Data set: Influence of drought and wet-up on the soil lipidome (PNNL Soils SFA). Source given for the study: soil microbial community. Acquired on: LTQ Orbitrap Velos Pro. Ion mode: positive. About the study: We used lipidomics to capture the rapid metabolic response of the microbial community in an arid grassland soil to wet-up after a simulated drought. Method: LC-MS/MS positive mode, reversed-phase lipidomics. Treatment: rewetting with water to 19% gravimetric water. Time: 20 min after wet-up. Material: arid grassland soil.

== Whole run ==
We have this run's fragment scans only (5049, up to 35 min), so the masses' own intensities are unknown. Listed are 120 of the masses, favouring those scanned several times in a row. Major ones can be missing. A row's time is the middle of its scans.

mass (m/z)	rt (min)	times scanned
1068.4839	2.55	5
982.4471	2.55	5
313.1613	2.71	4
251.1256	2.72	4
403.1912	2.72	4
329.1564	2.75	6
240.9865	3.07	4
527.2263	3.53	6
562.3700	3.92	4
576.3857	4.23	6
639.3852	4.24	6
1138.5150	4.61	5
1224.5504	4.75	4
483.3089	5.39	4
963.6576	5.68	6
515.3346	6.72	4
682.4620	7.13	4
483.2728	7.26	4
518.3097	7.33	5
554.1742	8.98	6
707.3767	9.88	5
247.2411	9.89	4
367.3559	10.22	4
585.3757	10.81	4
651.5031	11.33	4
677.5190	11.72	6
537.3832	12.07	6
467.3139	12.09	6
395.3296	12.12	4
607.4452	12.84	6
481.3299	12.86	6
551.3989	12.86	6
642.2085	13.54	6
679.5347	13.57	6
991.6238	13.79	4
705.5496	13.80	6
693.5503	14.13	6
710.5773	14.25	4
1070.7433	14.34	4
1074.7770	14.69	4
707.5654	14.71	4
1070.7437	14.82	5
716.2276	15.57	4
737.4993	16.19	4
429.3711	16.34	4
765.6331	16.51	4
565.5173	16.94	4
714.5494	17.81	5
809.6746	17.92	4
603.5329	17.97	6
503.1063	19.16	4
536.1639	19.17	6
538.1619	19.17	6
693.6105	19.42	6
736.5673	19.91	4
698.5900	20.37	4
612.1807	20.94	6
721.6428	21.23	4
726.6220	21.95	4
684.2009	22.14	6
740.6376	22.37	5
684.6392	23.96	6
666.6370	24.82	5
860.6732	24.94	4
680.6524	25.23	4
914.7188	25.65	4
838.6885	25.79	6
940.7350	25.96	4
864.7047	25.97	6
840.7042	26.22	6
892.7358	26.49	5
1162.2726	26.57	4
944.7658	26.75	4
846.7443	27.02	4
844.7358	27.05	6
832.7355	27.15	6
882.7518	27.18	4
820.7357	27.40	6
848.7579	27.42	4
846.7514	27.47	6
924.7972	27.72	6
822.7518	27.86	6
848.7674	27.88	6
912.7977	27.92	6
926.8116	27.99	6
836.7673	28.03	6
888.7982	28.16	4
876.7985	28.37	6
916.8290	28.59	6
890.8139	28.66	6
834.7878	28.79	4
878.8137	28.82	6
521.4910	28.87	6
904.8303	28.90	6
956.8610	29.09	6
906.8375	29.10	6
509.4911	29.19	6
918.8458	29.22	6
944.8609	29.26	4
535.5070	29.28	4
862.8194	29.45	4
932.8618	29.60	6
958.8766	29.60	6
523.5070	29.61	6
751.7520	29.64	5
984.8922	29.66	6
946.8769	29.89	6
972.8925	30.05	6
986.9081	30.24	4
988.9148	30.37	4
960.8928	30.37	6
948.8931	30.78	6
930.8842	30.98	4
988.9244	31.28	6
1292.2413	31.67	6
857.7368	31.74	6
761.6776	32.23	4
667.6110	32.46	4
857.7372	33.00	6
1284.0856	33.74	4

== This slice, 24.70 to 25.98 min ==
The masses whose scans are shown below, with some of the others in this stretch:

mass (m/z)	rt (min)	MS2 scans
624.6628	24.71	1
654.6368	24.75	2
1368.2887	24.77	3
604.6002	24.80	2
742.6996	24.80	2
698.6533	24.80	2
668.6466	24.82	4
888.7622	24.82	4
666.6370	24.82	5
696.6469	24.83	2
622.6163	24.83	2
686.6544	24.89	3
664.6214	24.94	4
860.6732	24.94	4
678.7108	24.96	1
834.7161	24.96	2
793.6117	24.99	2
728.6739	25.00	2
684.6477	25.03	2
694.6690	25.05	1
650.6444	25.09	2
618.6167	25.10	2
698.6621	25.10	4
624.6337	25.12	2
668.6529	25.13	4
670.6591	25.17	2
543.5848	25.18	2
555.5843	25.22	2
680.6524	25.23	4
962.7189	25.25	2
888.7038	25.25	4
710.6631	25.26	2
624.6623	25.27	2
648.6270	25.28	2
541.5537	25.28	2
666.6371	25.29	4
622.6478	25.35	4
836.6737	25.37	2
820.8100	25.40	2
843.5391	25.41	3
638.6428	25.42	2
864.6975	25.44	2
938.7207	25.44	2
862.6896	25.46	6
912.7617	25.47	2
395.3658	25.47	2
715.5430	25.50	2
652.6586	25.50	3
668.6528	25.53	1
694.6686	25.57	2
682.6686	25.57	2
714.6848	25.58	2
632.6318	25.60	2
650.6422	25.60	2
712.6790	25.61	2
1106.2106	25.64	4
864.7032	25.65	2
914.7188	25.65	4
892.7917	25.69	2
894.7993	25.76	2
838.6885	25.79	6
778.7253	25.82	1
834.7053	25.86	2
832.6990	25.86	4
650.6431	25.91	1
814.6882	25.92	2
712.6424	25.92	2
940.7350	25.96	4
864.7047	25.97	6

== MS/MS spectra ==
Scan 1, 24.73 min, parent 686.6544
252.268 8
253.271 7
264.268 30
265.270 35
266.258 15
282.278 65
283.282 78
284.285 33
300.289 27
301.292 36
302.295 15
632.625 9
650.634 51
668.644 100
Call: Composition C42H86NO5+; not identified further. The selected precursor is its M+2 isotope peak.

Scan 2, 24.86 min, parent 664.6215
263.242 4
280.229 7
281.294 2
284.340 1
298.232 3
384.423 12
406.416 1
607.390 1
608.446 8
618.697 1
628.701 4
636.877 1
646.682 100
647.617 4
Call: Composition C42H82NO4+; not identified further. This scan alone may not settle the call. Some main peaks are unassigned, so the spectrum may be mixed.

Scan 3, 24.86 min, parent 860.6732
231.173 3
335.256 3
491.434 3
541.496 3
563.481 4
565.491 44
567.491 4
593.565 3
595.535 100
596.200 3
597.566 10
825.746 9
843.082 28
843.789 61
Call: Tentative composition C55H90NO6+. Some main peaks are unassigned, so the spectrum may be mixed.

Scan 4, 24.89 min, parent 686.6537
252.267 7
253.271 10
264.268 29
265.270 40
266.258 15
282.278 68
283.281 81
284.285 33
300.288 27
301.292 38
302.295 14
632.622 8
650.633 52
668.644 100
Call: Tentative composition C42H86NO5+. The selected precursor is its M+2 isotope peak.

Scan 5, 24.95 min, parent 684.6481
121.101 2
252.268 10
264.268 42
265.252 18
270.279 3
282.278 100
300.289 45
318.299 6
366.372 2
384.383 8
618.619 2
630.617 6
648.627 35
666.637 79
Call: A weak lead: Cer 42:0;O4, C42H85NO5, [M+H]+. Estimated probability 0.52.
Fragment ions: 252.268: C17H34N+; 264.268: C18H34N+; 265.252: C18H33O+; 282.278: C18H36NO+; 300.289: C18H38NO2+; 318.299: C18H40NO3+; 384.383: C24H50NO2+; 630.617: C42H80NO2+ (loss of 3 H2O); 648.627: C42H82NO3+ (loss of 2 H2O); 666.637: C42H84NO4+ (loss of H2O)

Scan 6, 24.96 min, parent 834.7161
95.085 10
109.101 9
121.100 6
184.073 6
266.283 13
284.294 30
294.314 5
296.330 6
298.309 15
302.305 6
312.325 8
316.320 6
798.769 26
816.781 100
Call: Low-mass fragments fit 121.100 C9H13+, 109.101 C8H13+, 95.085 C7H11+.

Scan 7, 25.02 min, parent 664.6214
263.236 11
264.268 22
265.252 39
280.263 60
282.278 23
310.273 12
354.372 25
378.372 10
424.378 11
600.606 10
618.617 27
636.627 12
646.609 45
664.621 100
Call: Probably Cer 42:2;O3, C42H81NO4, as [M+H]+. Estimated probability 0.86.
Fragment ions: 263.236: C18H31O+; 264.268: C18H34N+; 265.252: C18H33O+; 280.263: C18H34NO+; 282.278: C18H36NO+; 310.273: C19H36NO2+; 354.372: C23H48NO+; 378.372: C25H48NO+; 424.378: C26H50NO3+; 600.606: C41H78NO+ (loss of CH2O2 + H2O); 618.617: C41H80NO2+ (loss of CH2O2); 636.627: C41H82NO3+ (loss of CO); 646.609: C42H80NO3+ (loss of H2O); 664.621: C42H82NO4+ (precursor)

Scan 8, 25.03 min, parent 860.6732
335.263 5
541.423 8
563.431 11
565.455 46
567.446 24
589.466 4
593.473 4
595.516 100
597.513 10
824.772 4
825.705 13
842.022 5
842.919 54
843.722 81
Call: Tentative composition C55H90NO6+.

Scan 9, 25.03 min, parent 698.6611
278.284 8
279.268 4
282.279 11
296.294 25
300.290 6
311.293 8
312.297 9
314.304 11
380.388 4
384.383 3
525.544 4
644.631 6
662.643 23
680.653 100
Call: A weak lead: Cer 43:0;O4, C43H87NO5, [M+H]+. Estimated probability 0.68.
Fragment ions: 278.284: C19H36N+; 282.279: C18H36NO+; 296.294: C19H38NO+; 300.290: C18H38NO2+; 311.293: C20H39O2+; 314.304: C19H40NO2+; 644.631: C43H82NO2+ (loss of 3 H2O); 662.643: C43H84NO3+ (loss of 2 H2O); 680.653: C43H86NO4+ (loss of H2O)

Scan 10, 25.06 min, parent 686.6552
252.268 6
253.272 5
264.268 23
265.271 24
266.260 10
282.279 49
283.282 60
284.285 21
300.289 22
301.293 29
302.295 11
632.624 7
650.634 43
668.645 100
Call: Tentative composition C42H86NO5+. The selected precursor is its M+2 isotope peak.

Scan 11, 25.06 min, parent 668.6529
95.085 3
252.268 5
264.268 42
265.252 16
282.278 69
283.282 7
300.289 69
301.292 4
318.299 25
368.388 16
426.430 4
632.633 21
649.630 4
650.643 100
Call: Probably Cer 42:0;O3, C42H85NO4, as [M+H]+. Estimated probability 0.72.
Fragment ions: 252.268: C17H34N+; 264.268: C18H34N+; 265.252: C18H33O+; 282.278: C18H36NO+; 300.289: C18H38NO2+; 318.299: C18H40NO3+; 368.388: C24H50NO+; 426.430: C27H56NO2+; 632.633: C42H82NO2+ (loss of 2 H2O); 650.643: C42H84NO3+ (loss of H2O)

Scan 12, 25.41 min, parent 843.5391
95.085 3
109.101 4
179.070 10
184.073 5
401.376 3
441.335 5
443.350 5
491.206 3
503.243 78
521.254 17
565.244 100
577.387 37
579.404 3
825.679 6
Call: Tentative composition C53H71N4O5+. Estimated probability 0.54.
Fragment ions: 179.070: C10H11O3+; 441.335: C29H45O3+; 443.350: C29H47O3+; 503.243: C32H31N4O2+; 521.254: C32H33N4O3+; 565.244: C33H33N4O5+

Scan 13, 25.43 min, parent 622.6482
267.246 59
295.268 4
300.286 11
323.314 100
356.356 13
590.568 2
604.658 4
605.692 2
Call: Tentative composition C41H84NO2+. This scan alone may not settle the call. Some main peaks are unassigned, so the spectrum may be mixed.

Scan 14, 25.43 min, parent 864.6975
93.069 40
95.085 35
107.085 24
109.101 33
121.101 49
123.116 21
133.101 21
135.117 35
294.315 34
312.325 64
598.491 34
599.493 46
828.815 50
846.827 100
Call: Tentative composition C55H92NO6+. The selected precursor is its M+2 isotope peak. Estimated probability 0.58.

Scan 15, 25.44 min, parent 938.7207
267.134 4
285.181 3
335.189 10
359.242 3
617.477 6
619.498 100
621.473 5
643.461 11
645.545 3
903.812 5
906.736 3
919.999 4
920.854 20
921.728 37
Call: Tentative composition C61H96NO6+.

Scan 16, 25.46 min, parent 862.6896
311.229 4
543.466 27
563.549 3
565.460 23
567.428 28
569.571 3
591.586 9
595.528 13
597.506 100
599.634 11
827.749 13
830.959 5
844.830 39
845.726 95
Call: Tentative composition C55H92NO6+. Estimated probability 0.79.
Fragment ions: 565.460: C38H61O3+; 567.428: C36H57NO4+•; 591.586: C43H75+; 595.528: C37H71O5+; 597.506: C36H69O6+

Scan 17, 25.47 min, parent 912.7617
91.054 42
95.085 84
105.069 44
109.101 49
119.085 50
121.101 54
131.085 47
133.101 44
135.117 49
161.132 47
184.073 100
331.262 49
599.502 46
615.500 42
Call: Low-mass fragments fit 161.132 C12H17+, 135.117 C10H15+, 133.101 C10H13+, 131.085 C10H11+, 121.101 C9H13+, 119.085 C9H11+, 109.101 C8H13+, 105.069 C8H9+, 95.085 C7H11+, 91.054 C7H7+. Possible markers: 91.054 (benzyl or tropylium).

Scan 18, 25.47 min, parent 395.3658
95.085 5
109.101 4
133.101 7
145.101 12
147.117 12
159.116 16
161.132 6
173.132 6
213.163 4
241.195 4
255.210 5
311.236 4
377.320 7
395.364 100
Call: Tentative composition C29H47+. Estimated probability 0.88. Class: Steroids and steroid derivatives.
Fragment ions: 95.085: C7H11+; 109.101: C8H13+; 133.101: C10H13+; 145.101: C11H13+; 147.117: C11H15+; 159.116: C12H15+; 161.132: C12H17+; 173.132: C13H17+; 213.163: C16H21+; 241.195: C18H25+; 255.210: C19H27+; 395.364: C29H47+ (precursor)
Possible structures (probability): Ikshusterol, CCC(CCC(C)C1CCC2C3C(O)C=C4CC(O)CCC4(C)C3CCC12C)C(C)C as [M+H-2H2O]+: 0.19; Stigmast-4-ene-3,6-diol, CCC(CCC(C)C1CCC2C3CC(O)C4=CC(O)CCC4(C)C3CCC12C)C(C)C as [M+H-2H2O]+: 0.04; CCC(CCC(C)C1CCC2C3C=CC4=CC=CCC4(C)C3CCC12C)C(C)C as [M+H]+: 0.04; something else: 0.73

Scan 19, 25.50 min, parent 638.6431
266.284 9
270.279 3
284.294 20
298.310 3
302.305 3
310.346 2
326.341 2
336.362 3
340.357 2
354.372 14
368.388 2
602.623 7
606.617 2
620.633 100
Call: Probably Cer 41:0;O2, C41H83NO3, as [M+H]+. Estimated probability 0.81.
Fragment ions: 266.284: C18H36N+; 284.294: C18H38NO+; 354.372: C23H48NO+; 602.623: C41H80NO+ (loss of 2 H2O); 620.633: C41H82NO2+ (loss of H2O)

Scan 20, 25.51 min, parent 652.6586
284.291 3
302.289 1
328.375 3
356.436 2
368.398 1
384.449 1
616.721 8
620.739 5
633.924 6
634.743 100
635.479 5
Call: Composition C42H86NO3+; not identified further. This scan alone may not settle the call.

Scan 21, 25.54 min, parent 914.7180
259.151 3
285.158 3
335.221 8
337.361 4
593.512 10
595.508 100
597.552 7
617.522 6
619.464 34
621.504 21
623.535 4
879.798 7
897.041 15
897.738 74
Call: C59H96NO6+; most likely C59H92O6 as [M+NH4]+. No structure assigned. Estimated probability 0.93. Class: Glycerolipids. This scan alone may not settle the call.
Fragment ions: 335.221: C20H31O4+; 593.512: C37H69O5+; 595.508: C40H67O3+; 621.504: C38H69O6+

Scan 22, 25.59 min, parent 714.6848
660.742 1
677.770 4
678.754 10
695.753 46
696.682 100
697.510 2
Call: Tentative composition C44H90NO5+. The selected precursor is its M+2 isotope peak.

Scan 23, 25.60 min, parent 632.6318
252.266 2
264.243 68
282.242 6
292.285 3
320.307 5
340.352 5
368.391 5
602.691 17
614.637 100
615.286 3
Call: Composition C42H82NO2+; not identified further. This ion alone may not settle the call. Some main peaks are unassigned, so the spectrum may be mixed.

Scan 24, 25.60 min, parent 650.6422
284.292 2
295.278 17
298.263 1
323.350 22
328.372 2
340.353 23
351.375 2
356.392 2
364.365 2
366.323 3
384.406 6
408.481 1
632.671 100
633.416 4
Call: Composition C42H84NO3+; not identified further. This scan alone may not settle the call. Some main peaks are unassigned, so the spectrum may be mixed.

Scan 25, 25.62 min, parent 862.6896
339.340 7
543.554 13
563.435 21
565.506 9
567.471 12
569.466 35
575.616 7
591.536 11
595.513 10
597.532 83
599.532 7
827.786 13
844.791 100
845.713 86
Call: Tentative composition C55H92NO6+.

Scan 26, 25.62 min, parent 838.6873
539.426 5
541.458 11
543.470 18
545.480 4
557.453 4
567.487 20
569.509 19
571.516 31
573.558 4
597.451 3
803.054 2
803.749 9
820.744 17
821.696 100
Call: Tentative composition C53H92NO6+.

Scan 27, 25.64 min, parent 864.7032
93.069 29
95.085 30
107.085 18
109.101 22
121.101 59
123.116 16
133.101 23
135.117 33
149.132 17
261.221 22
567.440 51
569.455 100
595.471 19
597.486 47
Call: [M+NH4]+ of TG 52:8, C55H90O6 (rule-based lipid annotation).
Fragment ions: 93.069: C7H9+; 95.085: C7H11+; 107.085: C8H11+; 109.101: C8H13+; 121.101: C9H13+; 123.116: C9H15+; 133.101: C10H13+; 135.117: C10H15+; 149.132: C11H17+; 261.221: C18H29O+; 567.440: C37H59O4+; 569.455: C37H61O4+; 595.471: C39H63O4+; 597.486: C39H65O4+

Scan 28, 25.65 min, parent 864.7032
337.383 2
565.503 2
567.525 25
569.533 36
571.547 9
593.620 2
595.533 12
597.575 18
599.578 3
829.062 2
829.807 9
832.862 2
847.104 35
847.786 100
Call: Composition C55H94NO6+; not identified further. This scan alone may not settle the call. Some main peaks are unassigned, so the spectrum may be mixed.

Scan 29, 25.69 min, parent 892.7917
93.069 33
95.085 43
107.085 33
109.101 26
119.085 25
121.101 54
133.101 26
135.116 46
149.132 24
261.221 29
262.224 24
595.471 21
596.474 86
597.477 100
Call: Low-mass fragments fit 149.132 C11H17+, 135.116 C10H15+, 133.101 C10H13+, 121.101 C9H13+, 119.085 C9H11+, 109.101 C8H13+, 107.085 C8H11+, 95.085 C7H11+, 93.069 C7H9+.

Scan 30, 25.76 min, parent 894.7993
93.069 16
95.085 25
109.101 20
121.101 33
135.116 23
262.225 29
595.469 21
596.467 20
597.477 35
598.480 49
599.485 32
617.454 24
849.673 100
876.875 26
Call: Low-mass fragments fit 135.116 C10H15+, 121.101 C9H13+, 109.101 C8H13+, 95.085 C7H11+, 93.069 C7H9+.

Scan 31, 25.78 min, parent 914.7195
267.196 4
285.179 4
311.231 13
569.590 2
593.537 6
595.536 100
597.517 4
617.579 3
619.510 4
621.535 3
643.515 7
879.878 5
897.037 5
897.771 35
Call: Tentative composition C59H96NO6+. This scan alone may not settle the call.

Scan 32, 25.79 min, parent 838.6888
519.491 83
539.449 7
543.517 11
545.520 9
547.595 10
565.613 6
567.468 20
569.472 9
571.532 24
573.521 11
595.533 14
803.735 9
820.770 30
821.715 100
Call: Tentative composition C53H92NO6+.

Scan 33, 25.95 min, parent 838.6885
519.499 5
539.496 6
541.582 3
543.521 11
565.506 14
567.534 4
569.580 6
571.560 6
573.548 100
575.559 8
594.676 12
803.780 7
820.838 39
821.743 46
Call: Tentative composition C53H92NO6+. This scan alone may not settle the call. Estimated probability 0.72.
Fragment ions: 573.548: C38H71NO2+•

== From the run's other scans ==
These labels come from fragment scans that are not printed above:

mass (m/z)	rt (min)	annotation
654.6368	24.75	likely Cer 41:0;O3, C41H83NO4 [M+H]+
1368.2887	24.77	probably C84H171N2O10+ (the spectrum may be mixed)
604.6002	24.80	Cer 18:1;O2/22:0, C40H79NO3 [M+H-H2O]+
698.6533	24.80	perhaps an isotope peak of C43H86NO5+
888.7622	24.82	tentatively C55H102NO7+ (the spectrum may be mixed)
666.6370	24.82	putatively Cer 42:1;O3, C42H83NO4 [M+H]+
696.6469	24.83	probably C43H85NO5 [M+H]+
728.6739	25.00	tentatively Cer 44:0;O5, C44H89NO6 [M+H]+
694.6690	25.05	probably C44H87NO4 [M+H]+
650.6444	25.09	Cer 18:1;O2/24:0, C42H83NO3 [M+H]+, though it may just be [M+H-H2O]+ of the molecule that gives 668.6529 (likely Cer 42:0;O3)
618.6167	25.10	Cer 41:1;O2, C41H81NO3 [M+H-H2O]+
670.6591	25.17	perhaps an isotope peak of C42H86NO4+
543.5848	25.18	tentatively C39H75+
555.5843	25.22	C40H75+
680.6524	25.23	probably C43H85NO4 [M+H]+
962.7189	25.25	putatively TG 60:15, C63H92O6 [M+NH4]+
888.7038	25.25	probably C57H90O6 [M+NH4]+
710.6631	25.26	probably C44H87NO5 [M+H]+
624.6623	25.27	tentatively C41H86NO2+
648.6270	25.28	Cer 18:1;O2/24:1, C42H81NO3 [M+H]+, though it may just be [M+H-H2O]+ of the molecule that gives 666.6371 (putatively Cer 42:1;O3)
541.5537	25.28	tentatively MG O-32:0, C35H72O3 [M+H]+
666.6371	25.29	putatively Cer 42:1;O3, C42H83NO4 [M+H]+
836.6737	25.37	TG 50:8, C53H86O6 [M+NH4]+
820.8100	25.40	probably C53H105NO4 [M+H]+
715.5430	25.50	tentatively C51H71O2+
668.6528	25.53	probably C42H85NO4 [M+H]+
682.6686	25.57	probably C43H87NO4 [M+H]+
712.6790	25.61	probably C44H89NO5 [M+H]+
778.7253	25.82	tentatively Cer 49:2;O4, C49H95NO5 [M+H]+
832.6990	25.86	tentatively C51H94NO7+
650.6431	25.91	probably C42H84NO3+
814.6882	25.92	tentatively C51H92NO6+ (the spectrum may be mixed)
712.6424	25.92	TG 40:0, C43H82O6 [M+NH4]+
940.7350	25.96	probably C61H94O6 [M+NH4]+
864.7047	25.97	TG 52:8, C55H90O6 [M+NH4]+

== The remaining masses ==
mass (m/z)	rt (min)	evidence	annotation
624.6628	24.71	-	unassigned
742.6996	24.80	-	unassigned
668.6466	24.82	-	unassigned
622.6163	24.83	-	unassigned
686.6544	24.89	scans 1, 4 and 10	perhaps an isotope peak of C42H86NO5+
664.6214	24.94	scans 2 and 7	likely Cer 42:2;O3, C42H81NO4 [M+H]+
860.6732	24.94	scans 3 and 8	tentatively C55H90NO6+ (the spectrum may be mixed)
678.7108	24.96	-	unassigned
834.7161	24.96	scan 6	unassigned
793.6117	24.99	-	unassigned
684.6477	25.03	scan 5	tentatively Cer 42:0;O4, C42H85NO5 [M+H]+
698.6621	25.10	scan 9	tentatively Cer 43:0;O4, C43H87NO5 [M+H]+
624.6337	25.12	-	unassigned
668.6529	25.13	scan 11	likely Cer 42:0;O3, C42H85NO4 [M+H]+
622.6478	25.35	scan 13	tentatively C41H84NO2+ (the spectrum may be mixed)
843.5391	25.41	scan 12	tentatively C53H71N4O5+
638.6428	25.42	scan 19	likely Cer 41:0;O2, C41H83NO3 [M+H]+
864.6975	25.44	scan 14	perhaps an isotope peak of C55H92NO6+
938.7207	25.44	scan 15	tentatively C61H96NO6+
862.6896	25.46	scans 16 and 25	tentatively C55H92NO6+
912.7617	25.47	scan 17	unassigned
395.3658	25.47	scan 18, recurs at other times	tentatively C29H47+ (perhaps background, or a peak's tail)
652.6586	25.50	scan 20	probably C42H86NO3+
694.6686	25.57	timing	probably [M+H-H2O]+ of the molecule that gives 712.6790 (C44H89NO5)
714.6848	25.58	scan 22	perhaps an isotope peak of C44H90NO5+
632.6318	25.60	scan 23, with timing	probably [M+H-2H2O]+ of the molecule that gives 668.6528 (C42H85NO4)
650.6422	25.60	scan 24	probably C42H84NO3+ (the spectrum may be mixed)
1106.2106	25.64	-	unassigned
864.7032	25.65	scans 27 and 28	TG 52:8, C55H90O6 [M+NH4]+
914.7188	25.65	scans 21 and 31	probably C59H92O6 [M+NH4]+
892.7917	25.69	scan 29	unassigned
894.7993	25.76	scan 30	unassigned
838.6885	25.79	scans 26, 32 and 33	tentatively C53H92NO6+
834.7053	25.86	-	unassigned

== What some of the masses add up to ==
- At 25.53 min, 2 masses probably come from one molecule, C42H85NO4: 668.6528 [M+H]+ and 632.6318 [M+H-2H2O]+.
- At 25.61 min, 2 masses probably come from one molecule, C44H89NO5: 712.6790 [M+H]+ and 694.6686 [M+H-H2O]+.